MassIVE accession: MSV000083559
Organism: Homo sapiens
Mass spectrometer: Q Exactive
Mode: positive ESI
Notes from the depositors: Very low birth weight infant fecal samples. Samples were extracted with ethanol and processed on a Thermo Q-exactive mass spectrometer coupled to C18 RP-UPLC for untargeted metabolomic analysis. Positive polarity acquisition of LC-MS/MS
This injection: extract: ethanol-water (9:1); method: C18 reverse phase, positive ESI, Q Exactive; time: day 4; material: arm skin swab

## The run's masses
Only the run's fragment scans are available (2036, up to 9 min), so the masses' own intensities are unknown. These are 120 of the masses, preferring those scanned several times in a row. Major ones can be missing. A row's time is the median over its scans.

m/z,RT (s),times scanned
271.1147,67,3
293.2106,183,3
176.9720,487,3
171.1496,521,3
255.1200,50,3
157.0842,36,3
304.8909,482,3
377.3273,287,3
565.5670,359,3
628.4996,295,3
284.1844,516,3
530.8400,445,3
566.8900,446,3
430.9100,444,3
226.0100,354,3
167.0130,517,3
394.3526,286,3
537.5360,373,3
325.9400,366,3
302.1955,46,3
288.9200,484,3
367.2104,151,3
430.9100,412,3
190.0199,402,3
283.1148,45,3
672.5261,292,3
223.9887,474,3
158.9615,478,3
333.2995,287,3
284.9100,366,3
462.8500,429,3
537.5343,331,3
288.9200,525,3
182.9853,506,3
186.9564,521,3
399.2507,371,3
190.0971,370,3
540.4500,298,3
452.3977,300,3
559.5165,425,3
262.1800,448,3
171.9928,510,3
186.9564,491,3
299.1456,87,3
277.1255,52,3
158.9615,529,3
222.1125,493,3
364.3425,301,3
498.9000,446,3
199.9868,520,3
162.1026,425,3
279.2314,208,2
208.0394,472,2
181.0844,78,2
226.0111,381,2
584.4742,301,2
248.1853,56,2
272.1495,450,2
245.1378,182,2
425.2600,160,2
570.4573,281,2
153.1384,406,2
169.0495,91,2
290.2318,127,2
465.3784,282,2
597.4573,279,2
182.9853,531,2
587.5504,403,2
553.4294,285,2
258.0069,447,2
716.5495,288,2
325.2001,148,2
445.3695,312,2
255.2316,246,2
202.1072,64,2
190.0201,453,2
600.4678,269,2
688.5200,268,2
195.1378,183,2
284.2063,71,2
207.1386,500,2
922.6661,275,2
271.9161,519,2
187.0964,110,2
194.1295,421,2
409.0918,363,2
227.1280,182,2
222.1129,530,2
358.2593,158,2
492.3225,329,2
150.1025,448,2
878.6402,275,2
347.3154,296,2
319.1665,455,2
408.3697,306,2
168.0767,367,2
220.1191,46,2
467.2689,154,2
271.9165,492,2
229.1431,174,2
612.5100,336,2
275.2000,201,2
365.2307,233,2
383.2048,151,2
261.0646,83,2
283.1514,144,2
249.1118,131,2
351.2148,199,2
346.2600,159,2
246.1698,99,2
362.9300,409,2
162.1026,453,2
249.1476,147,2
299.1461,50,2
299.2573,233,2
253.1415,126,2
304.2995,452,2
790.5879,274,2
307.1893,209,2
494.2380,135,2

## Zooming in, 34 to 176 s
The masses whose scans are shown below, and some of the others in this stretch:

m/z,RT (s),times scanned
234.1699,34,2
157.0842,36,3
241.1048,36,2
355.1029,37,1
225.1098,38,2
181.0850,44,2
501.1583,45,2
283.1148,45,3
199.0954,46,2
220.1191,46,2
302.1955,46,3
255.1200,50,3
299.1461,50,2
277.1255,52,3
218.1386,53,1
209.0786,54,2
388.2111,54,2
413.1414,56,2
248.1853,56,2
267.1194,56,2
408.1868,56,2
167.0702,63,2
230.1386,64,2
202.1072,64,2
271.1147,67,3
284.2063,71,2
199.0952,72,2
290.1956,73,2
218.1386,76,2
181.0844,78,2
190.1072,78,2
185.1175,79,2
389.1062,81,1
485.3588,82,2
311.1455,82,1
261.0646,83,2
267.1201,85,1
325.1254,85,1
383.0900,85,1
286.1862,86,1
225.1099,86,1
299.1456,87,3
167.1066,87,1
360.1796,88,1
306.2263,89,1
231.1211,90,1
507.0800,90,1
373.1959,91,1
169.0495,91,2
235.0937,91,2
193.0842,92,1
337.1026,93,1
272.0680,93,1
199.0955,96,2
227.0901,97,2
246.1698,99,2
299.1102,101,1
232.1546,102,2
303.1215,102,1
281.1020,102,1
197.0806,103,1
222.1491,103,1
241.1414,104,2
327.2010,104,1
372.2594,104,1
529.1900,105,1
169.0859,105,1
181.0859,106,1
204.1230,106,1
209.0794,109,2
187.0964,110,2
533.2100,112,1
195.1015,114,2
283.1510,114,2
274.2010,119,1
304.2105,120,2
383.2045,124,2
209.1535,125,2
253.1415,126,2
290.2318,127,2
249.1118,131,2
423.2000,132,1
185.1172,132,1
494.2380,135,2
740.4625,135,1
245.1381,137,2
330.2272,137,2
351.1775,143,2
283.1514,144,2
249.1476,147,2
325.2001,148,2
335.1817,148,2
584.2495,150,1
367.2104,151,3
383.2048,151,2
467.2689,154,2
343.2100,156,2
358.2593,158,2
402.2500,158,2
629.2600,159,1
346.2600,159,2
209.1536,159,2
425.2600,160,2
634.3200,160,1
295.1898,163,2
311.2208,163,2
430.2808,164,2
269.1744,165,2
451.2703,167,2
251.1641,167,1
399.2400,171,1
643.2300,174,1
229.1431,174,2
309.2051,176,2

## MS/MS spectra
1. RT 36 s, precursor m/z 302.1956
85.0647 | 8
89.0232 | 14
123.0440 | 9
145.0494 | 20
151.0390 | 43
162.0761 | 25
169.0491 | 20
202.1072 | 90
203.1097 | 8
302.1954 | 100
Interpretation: Best ion formula, uncertain: C15H28NO5+.
Ranked candidates for C15H27NO5 [M+H]+:
- CC1(C)CC(O)CC(C)(C)N1CCOC(=O)CCC(=O)O (0.22)
- CC1(C)CC(O)CC(C)(C)N1CCOC(=O)CCOC=O (0.08)
- other (0.70)
Annotated peaks:
- 85.0647 = C5H9O+
- 89.0232 = C3H5O3+
- 123.0440 = C7H7O2+
- 145.0494 = C6H9O4+ loss of C9H19NO
- 151.0390 = C8H7O3+
- 162.0761 = C6H12NO4+ loss of C9H16O
- 202.1072 = C9H16NO4+ loss of C6H12O
- 302.1954 = C15H28NO5+ (precursor)

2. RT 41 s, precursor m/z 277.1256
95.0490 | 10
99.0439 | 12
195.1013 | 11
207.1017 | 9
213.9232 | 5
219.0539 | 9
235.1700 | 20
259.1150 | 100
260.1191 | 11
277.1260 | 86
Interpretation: Likely formula C10H22O7 ([M+Na]+, ion C10H22NaO7+). A better scan would help confirm this.
Annotated peaks:
- 95.0490 = C6H7O+
- 99.0439 = C5H7O2+
- 259.1150 = C10H20NaO6+ loss of H2O
- 277.1260 = C10H22NaO7+ (precursor)

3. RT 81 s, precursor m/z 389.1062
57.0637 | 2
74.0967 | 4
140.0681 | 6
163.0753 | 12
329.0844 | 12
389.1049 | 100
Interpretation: Likely formula C14H22O11 ([M+Na]+, ion C14H22NaO11+). Likely class: Organooxygen compounds. This ion alone may not settle the call.
Annotated peaks:
- 163.0753 = C10H11O2+
- 329.0844 = C12H18NaO9+ loss of C2H4O2
- 389.1049 = C14H22NaO11+ (precursor)

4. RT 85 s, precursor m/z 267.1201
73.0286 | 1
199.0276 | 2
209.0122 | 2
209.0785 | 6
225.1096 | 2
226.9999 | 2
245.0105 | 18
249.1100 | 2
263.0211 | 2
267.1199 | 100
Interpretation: Best ion formula, uncertain: C12H20NaO5+. A better scan would help confirm this.

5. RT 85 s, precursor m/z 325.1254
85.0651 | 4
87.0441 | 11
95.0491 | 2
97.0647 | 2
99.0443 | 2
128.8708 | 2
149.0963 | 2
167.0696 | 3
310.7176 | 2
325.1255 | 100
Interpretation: Best ion formula, uncertain: C14H22NaO7+. A better scan would help confirm this.
Ranked candidates for C14H22O7 [M+Na]+:
- CCC(CC(O)C(O)C(O)C1CC=CC(=O)O1)OC(C)=O (0.11)
- CC(=O)OC1C2OC(C)(C)OC2COC2OC(C)(C)OC21 (0.03)
- other (0.86)
Annotated peaks:
- 85.0651 = C5H9O+
- 87.0441 = C4H7O2+
- 95.0491 = C6H7O+
- 97.0647 = C6H9O+
- 99.0443 = C5H7O2+
- 149.0963 = C10H13O+ loss of C4H9NaO6
- 167.0696 = C9H11O3+ loss of C5H11NaO4
- 325.1255 = C14H22NaO7+ (precursor)

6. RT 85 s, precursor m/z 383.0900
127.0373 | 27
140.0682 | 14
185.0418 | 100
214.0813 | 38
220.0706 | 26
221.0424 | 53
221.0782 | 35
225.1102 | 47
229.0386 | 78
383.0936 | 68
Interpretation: No confident match or formula.

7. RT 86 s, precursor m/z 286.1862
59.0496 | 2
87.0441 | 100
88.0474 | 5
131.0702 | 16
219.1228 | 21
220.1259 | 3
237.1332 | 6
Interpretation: Best ion formula, uncertain: C11H28NO7+. A better scan would help confirm this.
Ranked candidates for C11H24O7 [M+NH4]+:
- COC(O)COCCOCCOCCOCCO (0.10)
- other (0.90)
Annotated peaks:
- 87.0441 = C4H7O2+
- 131.0702 = C6H11O3+
- 219.1228 = C10H19O5+
- 237.1332 = C10H21O6+

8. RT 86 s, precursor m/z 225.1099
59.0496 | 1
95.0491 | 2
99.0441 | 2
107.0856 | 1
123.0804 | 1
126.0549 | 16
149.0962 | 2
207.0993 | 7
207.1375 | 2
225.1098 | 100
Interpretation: Best ion formula, uncertain: C10H18NaO4+. A better scan would help confirm this.

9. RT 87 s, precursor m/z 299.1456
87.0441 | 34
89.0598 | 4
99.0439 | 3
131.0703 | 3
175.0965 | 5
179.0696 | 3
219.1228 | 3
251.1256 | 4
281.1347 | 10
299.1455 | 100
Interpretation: Likely formula C13H24O6 ([M+Na]+, ion C13H24NaO6+). A better scan would help confirm this.
Annotated peaks:
- 87.0441 = C4H7O2+
- 89.0598 = C4H9O2+
- 99.0439 = C5H7O2+
- 131.0703 = C6H11O3+ loss of C7H13NaO3
- 175.0965 = C8H15O4+ loss of C5H9NaO2
- 179.0696 = C10H11O3+
- 219.1228 = C10H19O5+ loss of C3H5NaO
- 251.1256 = C12H20NaO4+ loss of CH4O2
- 281.1347 = C13H22NaO5+ loss of H2O
- 299.1455 = C13H24NaO6+ (precursor)

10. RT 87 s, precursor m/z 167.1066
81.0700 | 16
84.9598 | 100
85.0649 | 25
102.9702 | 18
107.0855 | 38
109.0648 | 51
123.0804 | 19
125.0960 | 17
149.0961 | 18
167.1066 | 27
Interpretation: Likely formula C10H14O2 ([M+H]+, ion C10H15O2+).
Annotated peaks:
- 81.0700 = C6H9+ loss of C4H6O2
- 85.0649 = C5H9O+ loss of C5H6O
- 107.0855 = C8H11+ loss of C2H4O2
- 109.0648 = C7H9O+ loss of C3H6O
- 125.0960 = C8H13O+ loss of C2H2O
- 149.0961 = C10H13O+ loss of H2O
- 167.1066 = C10H15O2+ (precursor)

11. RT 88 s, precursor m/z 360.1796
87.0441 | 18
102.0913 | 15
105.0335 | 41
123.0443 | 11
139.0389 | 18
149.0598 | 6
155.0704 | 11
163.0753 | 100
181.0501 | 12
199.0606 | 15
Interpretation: Likely Di(propylene glycol) dibenzoate, CC(COCC(C)OC(=O)c1ccccc1)OC(=O)c1ccccc1 (C20H22O5, [M+NH4]+).
Ranked candidates for C20H22O5 [M+NH4]+:
- Di(propylene glycol) dibenzoate, CC(COCC(C)OC(=O)c1ccccc1)OC(=O)c1ccccc1 (0.76)
- 2-(2-benzoyloxypropoxy)propyl benzoate, CC(COC(=O)c1ccccc1)OCC(C)OC(=O)c1ccccc1 (0.05)
- 3-(3-benzoyloxypropoxy)propyl benzoate, O=C(OCCCOCCCOC(=O)c1ccccc1)c1ccccc1 (0.03)
- other (0.16)
Annotated peaks:
- 87.0441 = C4H7O2+
- 105.0335 = C7H5O+ benzoyl
- 123.0443 = C7H7O2+
- 139.0389 = C7H7O3+
- 149.0598 = C9H9O2+
- 155.0704 = C8H11O3+
- 163.0753 = C10H11O2+ loss of C10H15NO3
- 181.0501 = C9H9O4+ loss of C11H17NO
- 199.0606 = C9H11O5+ loss of C11H15N

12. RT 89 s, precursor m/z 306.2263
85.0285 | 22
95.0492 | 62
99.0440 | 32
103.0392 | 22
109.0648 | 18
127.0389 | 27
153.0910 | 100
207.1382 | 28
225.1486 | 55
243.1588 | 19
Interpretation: Best ion formula, uncertain: C15H32NO5+.
Annotated peaks:
- 85.0285 = C4H5O2+
- 95.0492 = C6H7O+
- 99.0440 = C5H7O2+
- 103.0392 = C4H7O3+
- 109.0648 = C7H9O+
- 127.0389 = C6H7O3+
- 153.0910 = C9H13O2+
- 207.1382 = C13H19O2+
- 225.1486 = C13H21O3+
- 243.1588 = C13H23O4+

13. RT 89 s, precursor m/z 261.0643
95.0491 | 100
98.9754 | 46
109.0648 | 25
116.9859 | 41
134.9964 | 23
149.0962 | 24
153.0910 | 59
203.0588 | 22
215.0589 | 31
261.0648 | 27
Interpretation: Likely calcium adduct ion: CaC9H17O6+.

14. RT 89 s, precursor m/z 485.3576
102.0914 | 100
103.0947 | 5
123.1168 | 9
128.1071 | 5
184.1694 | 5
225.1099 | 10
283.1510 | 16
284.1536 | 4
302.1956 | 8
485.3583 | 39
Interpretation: Tentatively CC1(C)CC(OC(=O)CCC(=O)OC2CC(C)(C)N(CCO)C(C)(C)C2)CC(C)(C)N1CCO or a related isomer (C26H48N2O6, [M+H]+).
Ranked candidates for C26H48N2O6 [M+H]+:
- CC1(C)CC(OC(=O)CCC(=O)OC2CC(C)(C)N(CCO)C(C)(C)C2)CC(C)(C)N1CCO (0.39)
- CCON1C(C)(C)CC(OC(=O)CCC(=O)OC2CC(C)(C)N(OCC)C(C)(C)C2)CC1(C)C (0.06)
- other (0.55)
Annotated peaks:
- 102.0914 = C5H12NO+
- 123.1168 = C9H15+
- 128.1071 = C7H14NO+
- 184.1694 = C11H22NO+
- 302.1956 = C15H28NO5+ loss of C11H21NO
- 485.3583 = C26H49N2O6+ (precursor)

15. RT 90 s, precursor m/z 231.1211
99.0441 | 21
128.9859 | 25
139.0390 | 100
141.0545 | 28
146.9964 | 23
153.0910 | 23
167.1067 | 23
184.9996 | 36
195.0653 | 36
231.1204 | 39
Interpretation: Best ion formula, uncertain: C11H19O5+. This ion alone may not settle the call.

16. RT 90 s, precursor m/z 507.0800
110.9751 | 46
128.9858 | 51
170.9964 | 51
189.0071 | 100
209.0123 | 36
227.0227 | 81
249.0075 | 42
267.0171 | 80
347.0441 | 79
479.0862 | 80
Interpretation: Reads as metal adduct ion.

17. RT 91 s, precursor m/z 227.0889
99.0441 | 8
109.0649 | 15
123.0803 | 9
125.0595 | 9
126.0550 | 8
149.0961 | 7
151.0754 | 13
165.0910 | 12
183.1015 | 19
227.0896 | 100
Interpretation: Likely formula C9H16O5 ([M+Na]+, ion C9H16NaO5+). This ion alone may not settle the call.
Annotated peaks:
- 99.0441 = C5H7O2+ loss of C4H9NaO3
- 109.0649 = C7H9O+
- 125.0595 = C7H9O2+
- 151.0754 = C9H11O2+
- 227.0896 = C9H16NaO5+ (precursor)

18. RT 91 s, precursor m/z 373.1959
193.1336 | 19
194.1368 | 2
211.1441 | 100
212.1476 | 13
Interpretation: Best ion formula, uncertain: C17H29N2O7+.
Annotated peaks:
- 193.1336 = C11H17N2O+ loss of C6H12O6
- 211.1441 = C11H19N2O2+ loss of C6H10O5

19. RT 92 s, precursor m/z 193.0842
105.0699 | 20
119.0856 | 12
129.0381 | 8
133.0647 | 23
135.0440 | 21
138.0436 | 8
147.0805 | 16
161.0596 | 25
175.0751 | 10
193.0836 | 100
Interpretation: Best ion formula, uncertain: C9H14NaO3+. This spectrum alone may not be enough to confirm it.

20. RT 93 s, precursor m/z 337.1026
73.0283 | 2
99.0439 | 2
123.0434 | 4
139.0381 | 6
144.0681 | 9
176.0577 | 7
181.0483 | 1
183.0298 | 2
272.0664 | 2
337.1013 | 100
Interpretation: Tentative formulas, best first: C15H17N2O7+, score 0.66. Top candidate: [M+H]+ of C15H16N2O7. Under C15H17N2O7+: fragment formulas: 183.0298 C8H7O5+, 139.0381 C7H7O3+, 123.0434 C7H7O2+, 99.0439 C5H7O2+, 73.0283 C3H5O2+.

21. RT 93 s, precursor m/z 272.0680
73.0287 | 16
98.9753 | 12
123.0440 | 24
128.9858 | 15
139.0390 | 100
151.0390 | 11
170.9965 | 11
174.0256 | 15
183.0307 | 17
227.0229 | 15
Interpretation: By mass alone: 73.0287 C3H5O2+.

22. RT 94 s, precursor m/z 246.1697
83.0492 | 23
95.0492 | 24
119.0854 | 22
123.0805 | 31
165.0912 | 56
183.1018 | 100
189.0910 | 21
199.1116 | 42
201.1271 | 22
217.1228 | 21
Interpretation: Best ion formula, uncertain: C12H24NO4+.
Annotated peaks:
- 83.0492 = C5H7O+ loss of C7H17NO3
- 95.0492 = C6H7O+
- 119.0854 = C9H11+
- 165.0912 = C10H13O2+
- 183.1018 = C10H15O3+

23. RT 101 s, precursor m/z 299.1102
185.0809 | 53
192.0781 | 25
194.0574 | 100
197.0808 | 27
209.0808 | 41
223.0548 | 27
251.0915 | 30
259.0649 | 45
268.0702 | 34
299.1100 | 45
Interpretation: Composition C14H19O7+; not identified further.
Annotated peaks:
- 185.0809 = C9H13O4+ loss of C5H6O3
- 192.0781 = C11H12O3+•
- 194.0574 = C10H10O4+•
- 197.0808 = C10H13O4+ loss of C4H6O3
- 209.0808 = C11H13O4+ loss of C3H6O3
- 251.0915 = C13H15O5+ loss of CH4O2
- 299.1100 = C14H19O7+ (precursor)

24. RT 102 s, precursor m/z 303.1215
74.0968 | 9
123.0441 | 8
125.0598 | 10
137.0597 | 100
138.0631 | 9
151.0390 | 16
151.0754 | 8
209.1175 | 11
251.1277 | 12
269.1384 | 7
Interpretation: Likely formula C17H18O5 ([M+H]+, ion C17H19O5+).
Annotated peaks:
- 123.0441 = C7H7O2+ loss of C10H12O3
- 125.0598 = C7H9O2+ loss of C10H10O3
- 137.0597 = C8H9O2+ loss of C9H10O3
- 151.0390 = C8H7O3+ loss of C9H12O2
- 151.0754 = C9H11O2+ loss of C8H8O3

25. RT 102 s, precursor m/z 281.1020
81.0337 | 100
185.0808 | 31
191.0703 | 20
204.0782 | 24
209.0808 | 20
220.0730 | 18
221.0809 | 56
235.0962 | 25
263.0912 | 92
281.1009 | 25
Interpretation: Composition C14H17O6+; not identified further.
Annotated peaks:
- 81.0337 = C5H5O+
- 185.0808 = C9H13O4+ loss of C5H4O2
- 191.0703 = C11H11O3+ loss of C3H6O3
- 204.0782 = C12H12O3+•
- 209.0808 = C11H13O4+ loss of C3H4O2
- 220.0730 = C12H12O4+•
- 221.0809 = C12H13O4+ loss of C2H4O2
- 235.0962 = C13H15O4+ loss of CH2O2
- 263.0912 = C14H15O5+ loss of H2O
- 281.1009 = C14H17O6+ (precursor)

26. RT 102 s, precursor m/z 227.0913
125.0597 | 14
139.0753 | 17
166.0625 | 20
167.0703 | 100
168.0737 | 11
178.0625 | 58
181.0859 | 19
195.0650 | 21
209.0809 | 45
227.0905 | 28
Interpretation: Composition C11H15O5+; not identified further.
Annotated peaks:
- 125.0597 = C7H9O2+ loss of C4H6O3
- 139.0753 = C8H11O2+ loss of C3H4O3
- 166.0625 = C9H10O3+•
- 167.0703 = C9H11O3+ loss of C2H4O2
- 178.0625 = C10H10O3+•
- 181.0859 = C10H13O3+ loss of CH2O2
- 195.0650 = C10H11O4+ loss of CH4O
- 209.0809 = C11H13O4+ loss of H2O
- 227.0905 = C11H15O5+ (precursor)

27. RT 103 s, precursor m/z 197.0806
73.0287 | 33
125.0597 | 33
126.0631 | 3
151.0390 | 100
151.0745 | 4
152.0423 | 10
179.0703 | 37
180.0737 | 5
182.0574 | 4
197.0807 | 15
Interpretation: Composition C10H13O4+; not identified further.
Annotated peaks:
- 73.0287 = C3H5O2+ loss of C7H8O2
- 125.0597 = C7H9O2+ loss of C3H4O2
- 151.0390 = C8H7O3+ loss of C2H6O
- 179.0703 = C10H11O3+ loss of H2O
- 197.0807 = C10H13O4+ (precursor)

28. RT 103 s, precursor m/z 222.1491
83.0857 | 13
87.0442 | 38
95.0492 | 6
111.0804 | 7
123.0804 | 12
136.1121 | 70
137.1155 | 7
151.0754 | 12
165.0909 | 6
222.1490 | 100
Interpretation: Composition C13H20NO2+; not identified further.
Annotated peaks:
- 83.0857 = C6H11+ loss of C7H9NO2
- 87.0442 = C4H7O2+ loss of C9H13N
- 95.0492 = C6H7O+ loss of C7H13NO
- 111.0804 = C7H11O+ loss of C6H9NO
- 136.1121 = C9H14N+ loss of C4H6O2
- 151.0754 = C9H11O2+ loss of C4H9N
- 165.0909 = C10H13O2+ loss of C3H7N
- 222.1490 = C13H20NO2+ (precursor)

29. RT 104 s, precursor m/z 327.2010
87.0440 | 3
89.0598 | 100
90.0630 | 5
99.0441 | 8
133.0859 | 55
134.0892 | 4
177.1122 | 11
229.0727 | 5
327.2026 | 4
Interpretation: [M+H]+ of C14H30O8: heptaethylene glycol, OCCOCCOCCOCCOCCOCCOCCO.
Ranked candidates for C14H30O8 [M+H]+:
- heptaethylene glycol, OCCOCCOCCOCCOCCOCCOCCO (0.95)
- other (0.05)
Annotated peaks:
- 89.0598 = C4H9O2+
- 99.0441 = C5H7O2+
- 133.0859 = C6H13O3+ loss of C8H18O5
- 177.1122 = C8H17O4+ loss of C6H14O4
- 327.2026 = C14H31O8+ (precursor)

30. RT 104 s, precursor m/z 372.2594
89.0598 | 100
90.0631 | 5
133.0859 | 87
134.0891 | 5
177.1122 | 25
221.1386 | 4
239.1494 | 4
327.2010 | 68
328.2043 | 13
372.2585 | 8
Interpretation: Likely formula C16H34O8 ([M+NH4]+, ion C16H38NO8+).
Ranked candidates for C16H34O8 [M+NH4]+:
- CCOCCOCCOCCOCCOCCOCCOCCO (0.20)
- other (0.80)
Annotated peaks:
- 89.0598 = C4H9O2+
- 133.0859 = C6H13O3+
- 177.1122 = C8H17O4+
- 239.1494 = C10H23O6+ loss of C6H15NO2
- 327.2010 = C14H31O8+ loss of C2H7N
- 372.2585 = C16H38NO8+ (precursor)

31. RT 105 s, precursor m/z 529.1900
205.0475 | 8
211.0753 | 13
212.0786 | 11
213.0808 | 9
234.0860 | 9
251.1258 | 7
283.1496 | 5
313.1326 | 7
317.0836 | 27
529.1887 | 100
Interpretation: Likely formula C22H34O13 ([M+Na]+, ion C22H34NaO13+).
Annotated peaks:
- 205.0475 = C9H10NaO4+
- 211.0753 = C14H11O2+
- 234.0860 = C11H15NaO4+•
- 251.1258 = C12H20NaO4+
- 283.1496 = C22H19+
- 317.0836 = C11H18NaO9+
- 529.1887 = C22H34NaO13+ (precursor)

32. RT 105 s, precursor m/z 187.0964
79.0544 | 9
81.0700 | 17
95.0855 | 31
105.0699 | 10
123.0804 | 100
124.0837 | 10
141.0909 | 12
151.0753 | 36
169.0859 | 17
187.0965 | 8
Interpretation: Composition C9H15O4+; not identified further.
Annotated peaks:
- 79.0544 = C6H7+ loss of C3H8O4
- 81.0700 = C6H9+ loss of C3H6O4
- 95.0855 = C7H11+ loss of C2H4O4
- 105.0699 = C8H9+
- 141.0909 = C8H13O2+ loss of CH2O2
- 151.0753 = C9H11O2+ loss of 2 H2O
- 169.0859 = C9H13O3+ loss of H2O
- 187.0965 = C9H15O4+ (precursor)

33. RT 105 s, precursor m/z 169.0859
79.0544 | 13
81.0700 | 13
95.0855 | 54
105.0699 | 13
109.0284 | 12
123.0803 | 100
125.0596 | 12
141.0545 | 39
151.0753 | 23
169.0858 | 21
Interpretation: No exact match. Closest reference: Terrein, CCCC1CC(=O)C(=O)C1=O ([M+H]+ 155.0703), shifted by +14.0157 (+CH2). Likely C9H12O3, observed as [M+H]+. Treat the relationship as a lead only.
Annotated peaks:
- 79.0544 = C6H7+ loss of C3H6O3
- 81.0700 = C6H9+ loss of C3H4O3
- 95.0855 = C7H11+ loss of C2H2O3
- 105.0699 = C8H9+ loss of CH2O2 + H2O
- 109.0284 = C6H5O2+ loss of C3H8O
- 125.0596 = C7H9O2+ loss of C2H4O
- 151.0753 = C9H11O2+ loss of H2O
- 169.0858 = C9H13O3+ (precursor)

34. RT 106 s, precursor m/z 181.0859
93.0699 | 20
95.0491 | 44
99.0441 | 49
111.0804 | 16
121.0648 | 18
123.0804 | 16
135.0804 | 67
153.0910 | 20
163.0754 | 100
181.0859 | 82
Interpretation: Composition C10H13O3+; not identified further.
Annotated peaks:
- 93.0699 = C7H9+ loss of C3H4O3
- 95.0491 = C6H7O+ loss of C4H6O2
- 99.0441 = C5H7O2+ loss of C5H6O
- 111.0804 = C7H11O+ loss of C3H2O2
- 121.0648 = C8H9O+ loss of C2H4O2
- 135.0804 = C9H11O+ loss of CH2O2
- 153.0910 = C9H13O2+ loss of CO
- 163.0754 = C10H11O2+ loss of H2O
- 181.0859 = C10H13O3+ (precursor)

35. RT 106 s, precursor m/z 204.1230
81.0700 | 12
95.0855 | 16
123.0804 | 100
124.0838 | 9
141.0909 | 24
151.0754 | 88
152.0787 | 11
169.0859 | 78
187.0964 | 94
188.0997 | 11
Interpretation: Composition C9H18NO4+; not identified further.
Annotated peaks:
- 81.0700 = C6H9+ loss of C3H9NO4
- 95.0855 = C7H11+ loss of C2H7NO4
- 141.0909 = C8H13O2+ loss of CH5NO2
- 151.0754 = C9H11O2+ loss of 2 H2O + NH3
- 169.0859 = C9H13O3+ loss of H2O + NH3
- 187.0964 = C9H15O4+ loss of NH3

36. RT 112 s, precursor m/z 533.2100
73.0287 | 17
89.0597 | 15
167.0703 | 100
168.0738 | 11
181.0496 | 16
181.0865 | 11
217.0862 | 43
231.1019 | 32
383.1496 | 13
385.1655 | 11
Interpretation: By mass alone: 89.0597 C4H9O2+, 73.0287 C3H5O2+.

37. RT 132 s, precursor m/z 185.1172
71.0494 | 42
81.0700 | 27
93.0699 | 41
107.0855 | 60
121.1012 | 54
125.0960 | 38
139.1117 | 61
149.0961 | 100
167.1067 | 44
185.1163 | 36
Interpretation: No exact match. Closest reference: 3-hydroxy-4-decenoic acid, CCCCCC=CC(O)CC(=O)O ([M+H-H2O]+ 169.1223), shifted by +15.9949 (+O). Ion formula C10H17O3+. Treat the relationship as a lead only.
Annotated peaks:
- 71.0494 = C4H7O+ loss of C6H10O2
- 81.0700 = C6H9+ loss of C4H8O3
- 93.0699 = C7H9+ loss of C3H8O3
- 107.0855 = C8H11+ loss of C2H6O3
- 125.0960 = C8H13O+ loss of C2H4O2
- 139.1117 = C9H15O+ loss of CH2O2
- 149.0961 = C10H13O+ loss of 2 H2O
- 167.1067 = C10H15O2+ loss of H2O
- 185.1163 = C10H17O3+ (precursor)

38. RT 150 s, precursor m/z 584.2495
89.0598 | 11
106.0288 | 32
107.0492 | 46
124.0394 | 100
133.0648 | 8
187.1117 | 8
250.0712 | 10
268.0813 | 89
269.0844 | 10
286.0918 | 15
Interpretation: Composition C31H38NO10+; not identified further.
Annotated peaks:
- 89.0598 = C4H9O2+
- 106.0288 = C6H4NO+
- 107.0492 = C7H7O+
- 124.0394 = C6H6NO2+
- 133.0648 = C9H9O+
- 187.1117 = C13H15O+
- 250.0712 = C12H12NO5+
- 268.0813 = C12H14NO6+
- 286.0918 = C12H16NO7+

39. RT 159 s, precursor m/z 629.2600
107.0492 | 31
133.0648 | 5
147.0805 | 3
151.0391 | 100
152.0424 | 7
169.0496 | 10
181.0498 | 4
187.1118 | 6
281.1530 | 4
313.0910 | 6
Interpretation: Composition C33H41O12+; not identified further.
Annotated peaks:
- 107.0492 = C7H7O+
- 133.0648 = C9H9O+
- 151.0391 = C8H7O3+
- 169.0496 = C8H9O4+
- 181.0498 = C9H9O4+
- 187.1118 = C13H15O+
- 281.1530 = C19H21O2+
- 313.0910 = C14H17O8+

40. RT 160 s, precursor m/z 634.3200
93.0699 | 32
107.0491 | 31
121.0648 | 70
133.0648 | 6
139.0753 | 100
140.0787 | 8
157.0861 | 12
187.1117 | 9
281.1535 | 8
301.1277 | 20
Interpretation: Likely formula C33H44O11 ([M+NH4]+, ion C33H48NO11+).
Annotated peaks:
- 93.0699 = C7H9+
- 107.0491 = C7H7O+
- 121.0648 = C8H9O+
- 133.0648 = C9H9O+
- 139.0753 = C8H11O2+
- 157.0861 = C8H13O3+
- 187.1117 = C13H15O+
- 281.1535 = C19H21O2+
- 301.1277 = C14H21O7+

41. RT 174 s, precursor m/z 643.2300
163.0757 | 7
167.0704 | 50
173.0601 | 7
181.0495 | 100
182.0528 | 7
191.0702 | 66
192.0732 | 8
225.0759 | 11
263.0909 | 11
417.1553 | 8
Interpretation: Level 4: C23H38N4O17 | [M+H]+.
Annotated peaks:
- 163.0757 = C10H11O2+
- 167.0704 = C9H11O3+
- 173.0601 = C11H9O2+
- 181.0495 = C9H9O4+
- 191.0702 = C11H11O3+
- 263.0909 = C14H15O5+

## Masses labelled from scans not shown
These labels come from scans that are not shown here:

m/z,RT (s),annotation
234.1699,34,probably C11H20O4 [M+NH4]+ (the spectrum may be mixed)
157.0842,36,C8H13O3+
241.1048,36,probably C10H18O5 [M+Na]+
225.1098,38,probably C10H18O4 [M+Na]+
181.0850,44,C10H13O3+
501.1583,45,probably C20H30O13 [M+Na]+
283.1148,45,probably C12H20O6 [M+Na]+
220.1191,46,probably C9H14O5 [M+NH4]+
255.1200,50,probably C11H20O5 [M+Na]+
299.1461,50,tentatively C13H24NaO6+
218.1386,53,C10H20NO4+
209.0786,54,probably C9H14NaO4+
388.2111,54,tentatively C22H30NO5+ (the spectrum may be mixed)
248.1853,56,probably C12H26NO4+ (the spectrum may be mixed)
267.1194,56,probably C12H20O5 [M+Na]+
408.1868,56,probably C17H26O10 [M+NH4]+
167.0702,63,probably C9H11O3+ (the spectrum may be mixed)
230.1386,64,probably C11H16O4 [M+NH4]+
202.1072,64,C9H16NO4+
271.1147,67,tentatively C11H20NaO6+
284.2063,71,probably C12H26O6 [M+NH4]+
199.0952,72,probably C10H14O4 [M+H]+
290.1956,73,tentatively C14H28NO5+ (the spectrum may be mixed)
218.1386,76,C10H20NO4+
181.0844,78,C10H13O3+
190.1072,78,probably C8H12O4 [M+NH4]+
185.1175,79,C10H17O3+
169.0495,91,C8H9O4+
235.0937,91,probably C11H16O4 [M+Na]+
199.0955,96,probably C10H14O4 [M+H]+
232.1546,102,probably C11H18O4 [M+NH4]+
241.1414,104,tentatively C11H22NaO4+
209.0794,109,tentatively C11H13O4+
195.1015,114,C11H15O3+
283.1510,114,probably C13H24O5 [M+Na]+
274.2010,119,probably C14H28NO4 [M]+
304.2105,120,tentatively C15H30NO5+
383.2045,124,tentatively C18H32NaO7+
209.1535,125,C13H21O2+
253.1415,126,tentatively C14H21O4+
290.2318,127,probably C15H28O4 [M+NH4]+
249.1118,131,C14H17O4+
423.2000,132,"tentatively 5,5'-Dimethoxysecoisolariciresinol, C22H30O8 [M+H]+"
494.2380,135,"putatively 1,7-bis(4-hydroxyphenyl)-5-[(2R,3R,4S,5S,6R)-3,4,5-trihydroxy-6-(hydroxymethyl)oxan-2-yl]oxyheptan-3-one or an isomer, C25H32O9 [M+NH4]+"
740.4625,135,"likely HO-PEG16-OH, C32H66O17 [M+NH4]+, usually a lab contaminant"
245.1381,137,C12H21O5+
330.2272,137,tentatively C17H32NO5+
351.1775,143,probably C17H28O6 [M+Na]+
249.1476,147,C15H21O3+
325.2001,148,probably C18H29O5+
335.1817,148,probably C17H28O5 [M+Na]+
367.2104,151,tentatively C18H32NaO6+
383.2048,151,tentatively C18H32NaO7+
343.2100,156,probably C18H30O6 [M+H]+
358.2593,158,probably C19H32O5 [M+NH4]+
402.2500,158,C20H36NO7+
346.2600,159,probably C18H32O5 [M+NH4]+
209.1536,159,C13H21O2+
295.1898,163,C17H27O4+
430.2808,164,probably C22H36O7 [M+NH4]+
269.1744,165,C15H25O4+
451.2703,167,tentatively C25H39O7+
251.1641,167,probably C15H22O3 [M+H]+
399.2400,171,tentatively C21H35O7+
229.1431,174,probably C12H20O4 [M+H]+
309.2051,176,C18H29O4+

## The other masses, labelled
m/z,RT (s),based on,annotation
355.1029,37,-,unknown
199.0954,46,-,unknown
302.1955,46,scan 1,tentatively C15H28NO5+
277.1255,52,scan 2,probably C10H22O7 [M+Na]+
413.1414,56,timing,probably [M+Na]+ of the molecule that gives 408.1868 (C17H26O10)
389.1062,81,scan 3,probably C14H22O11 [M+Na]+
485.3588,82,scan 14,"tentatively CC1(C)CC(OC(=O)CCC(=O)OC2CC(C)(C)N(CCO)C(C)(C)C2)CC(C)(C)N1CCO or an isomer, C26H48N2O6 [M+H]+, usually a lab contaminant"
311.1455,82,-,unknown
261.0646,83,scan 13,probably a calcium adduct ion
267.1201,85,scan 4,tentatively C12H20NaO5+
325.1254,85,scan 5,tentatively C14H22NaO7+
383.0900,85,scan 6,unknown
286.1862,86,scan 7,tentatively C11H28NO7+
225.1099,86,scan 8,tentatively C10H18NaO4+
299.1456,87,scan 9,probably C13H24O6 [M+Na]+
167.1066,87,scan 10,probably C10H14O2 [M+H]+
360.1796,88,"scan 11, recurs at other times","likely Di(propylene glycol) dibenzoate, C20H22O5 [M+NH4]+, usually a lab contaminant (perhaps background, or a peak's tail)"
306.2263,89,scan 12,tentatively C15H32NO5+
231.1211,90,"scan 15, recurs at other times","tentatively C11H19O5+ (perhaps background, or a peak's tail)"
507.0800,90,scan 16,probably a metal adduct ion
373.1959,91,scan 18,tentatively C17H29N2O7+
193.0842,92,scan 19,tentatively C9H14NaO3+
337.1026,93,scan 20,unknown
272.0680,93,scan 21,unknown
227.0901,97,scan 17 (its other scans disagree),probably C9H16O5 [M+Na]+
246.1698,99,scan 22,tentatively C12H24NO4+
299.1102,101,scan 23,C14H19O7+
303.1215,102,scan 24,probably C17H18O5 [M+H]+
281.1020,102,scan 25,C14H17O6+
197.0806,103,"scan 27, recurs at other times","C10H13O4+ (perhaps background, or a peak's tail)"
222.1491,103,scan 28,C13H20NO2+
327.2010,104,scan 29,"heptaethylene glycol, C14H30O8 [M+H]+, usually a lab contaminant"
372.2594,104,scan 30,"probably C16H34O8 [M+NH4]+, in a PEG-type series, so probably a contaminant"
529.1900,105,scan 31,probably C22H34O13 [M+Na]+
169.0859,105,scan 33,probably C9H12O3 [M+H]+
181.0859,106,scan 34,C10H13O3+
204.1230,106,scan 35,C9H18NO4+
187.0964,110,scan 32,C9H15O4+
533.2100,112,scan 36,unknown
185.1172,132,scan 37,C10H17O3+
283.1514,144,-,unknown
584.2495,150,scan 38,C31H38NO10+
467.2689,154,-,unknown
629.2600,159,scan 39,C33H41O12+
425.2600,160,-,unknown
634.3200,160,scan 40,probably C33H44O11 [M+NH4]+
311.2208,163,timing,probably [M+H-H2O]+ of the molecule that gives 346.2600 (C18H32O5)
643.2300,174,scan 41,probably C23H38N4O17 [M+H]+

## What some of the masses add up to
- At 56 s, 2 masses probably come from one molecule, C17H26O10: 408.1868 [M+NH4]+ and 413.1414 [M+Na]+.
- At 159 s, 2 masses probably come from one molecule, C18H32O5: 346.2600 [M+NH4]+ and 311.2208 [M+H-H2O]+.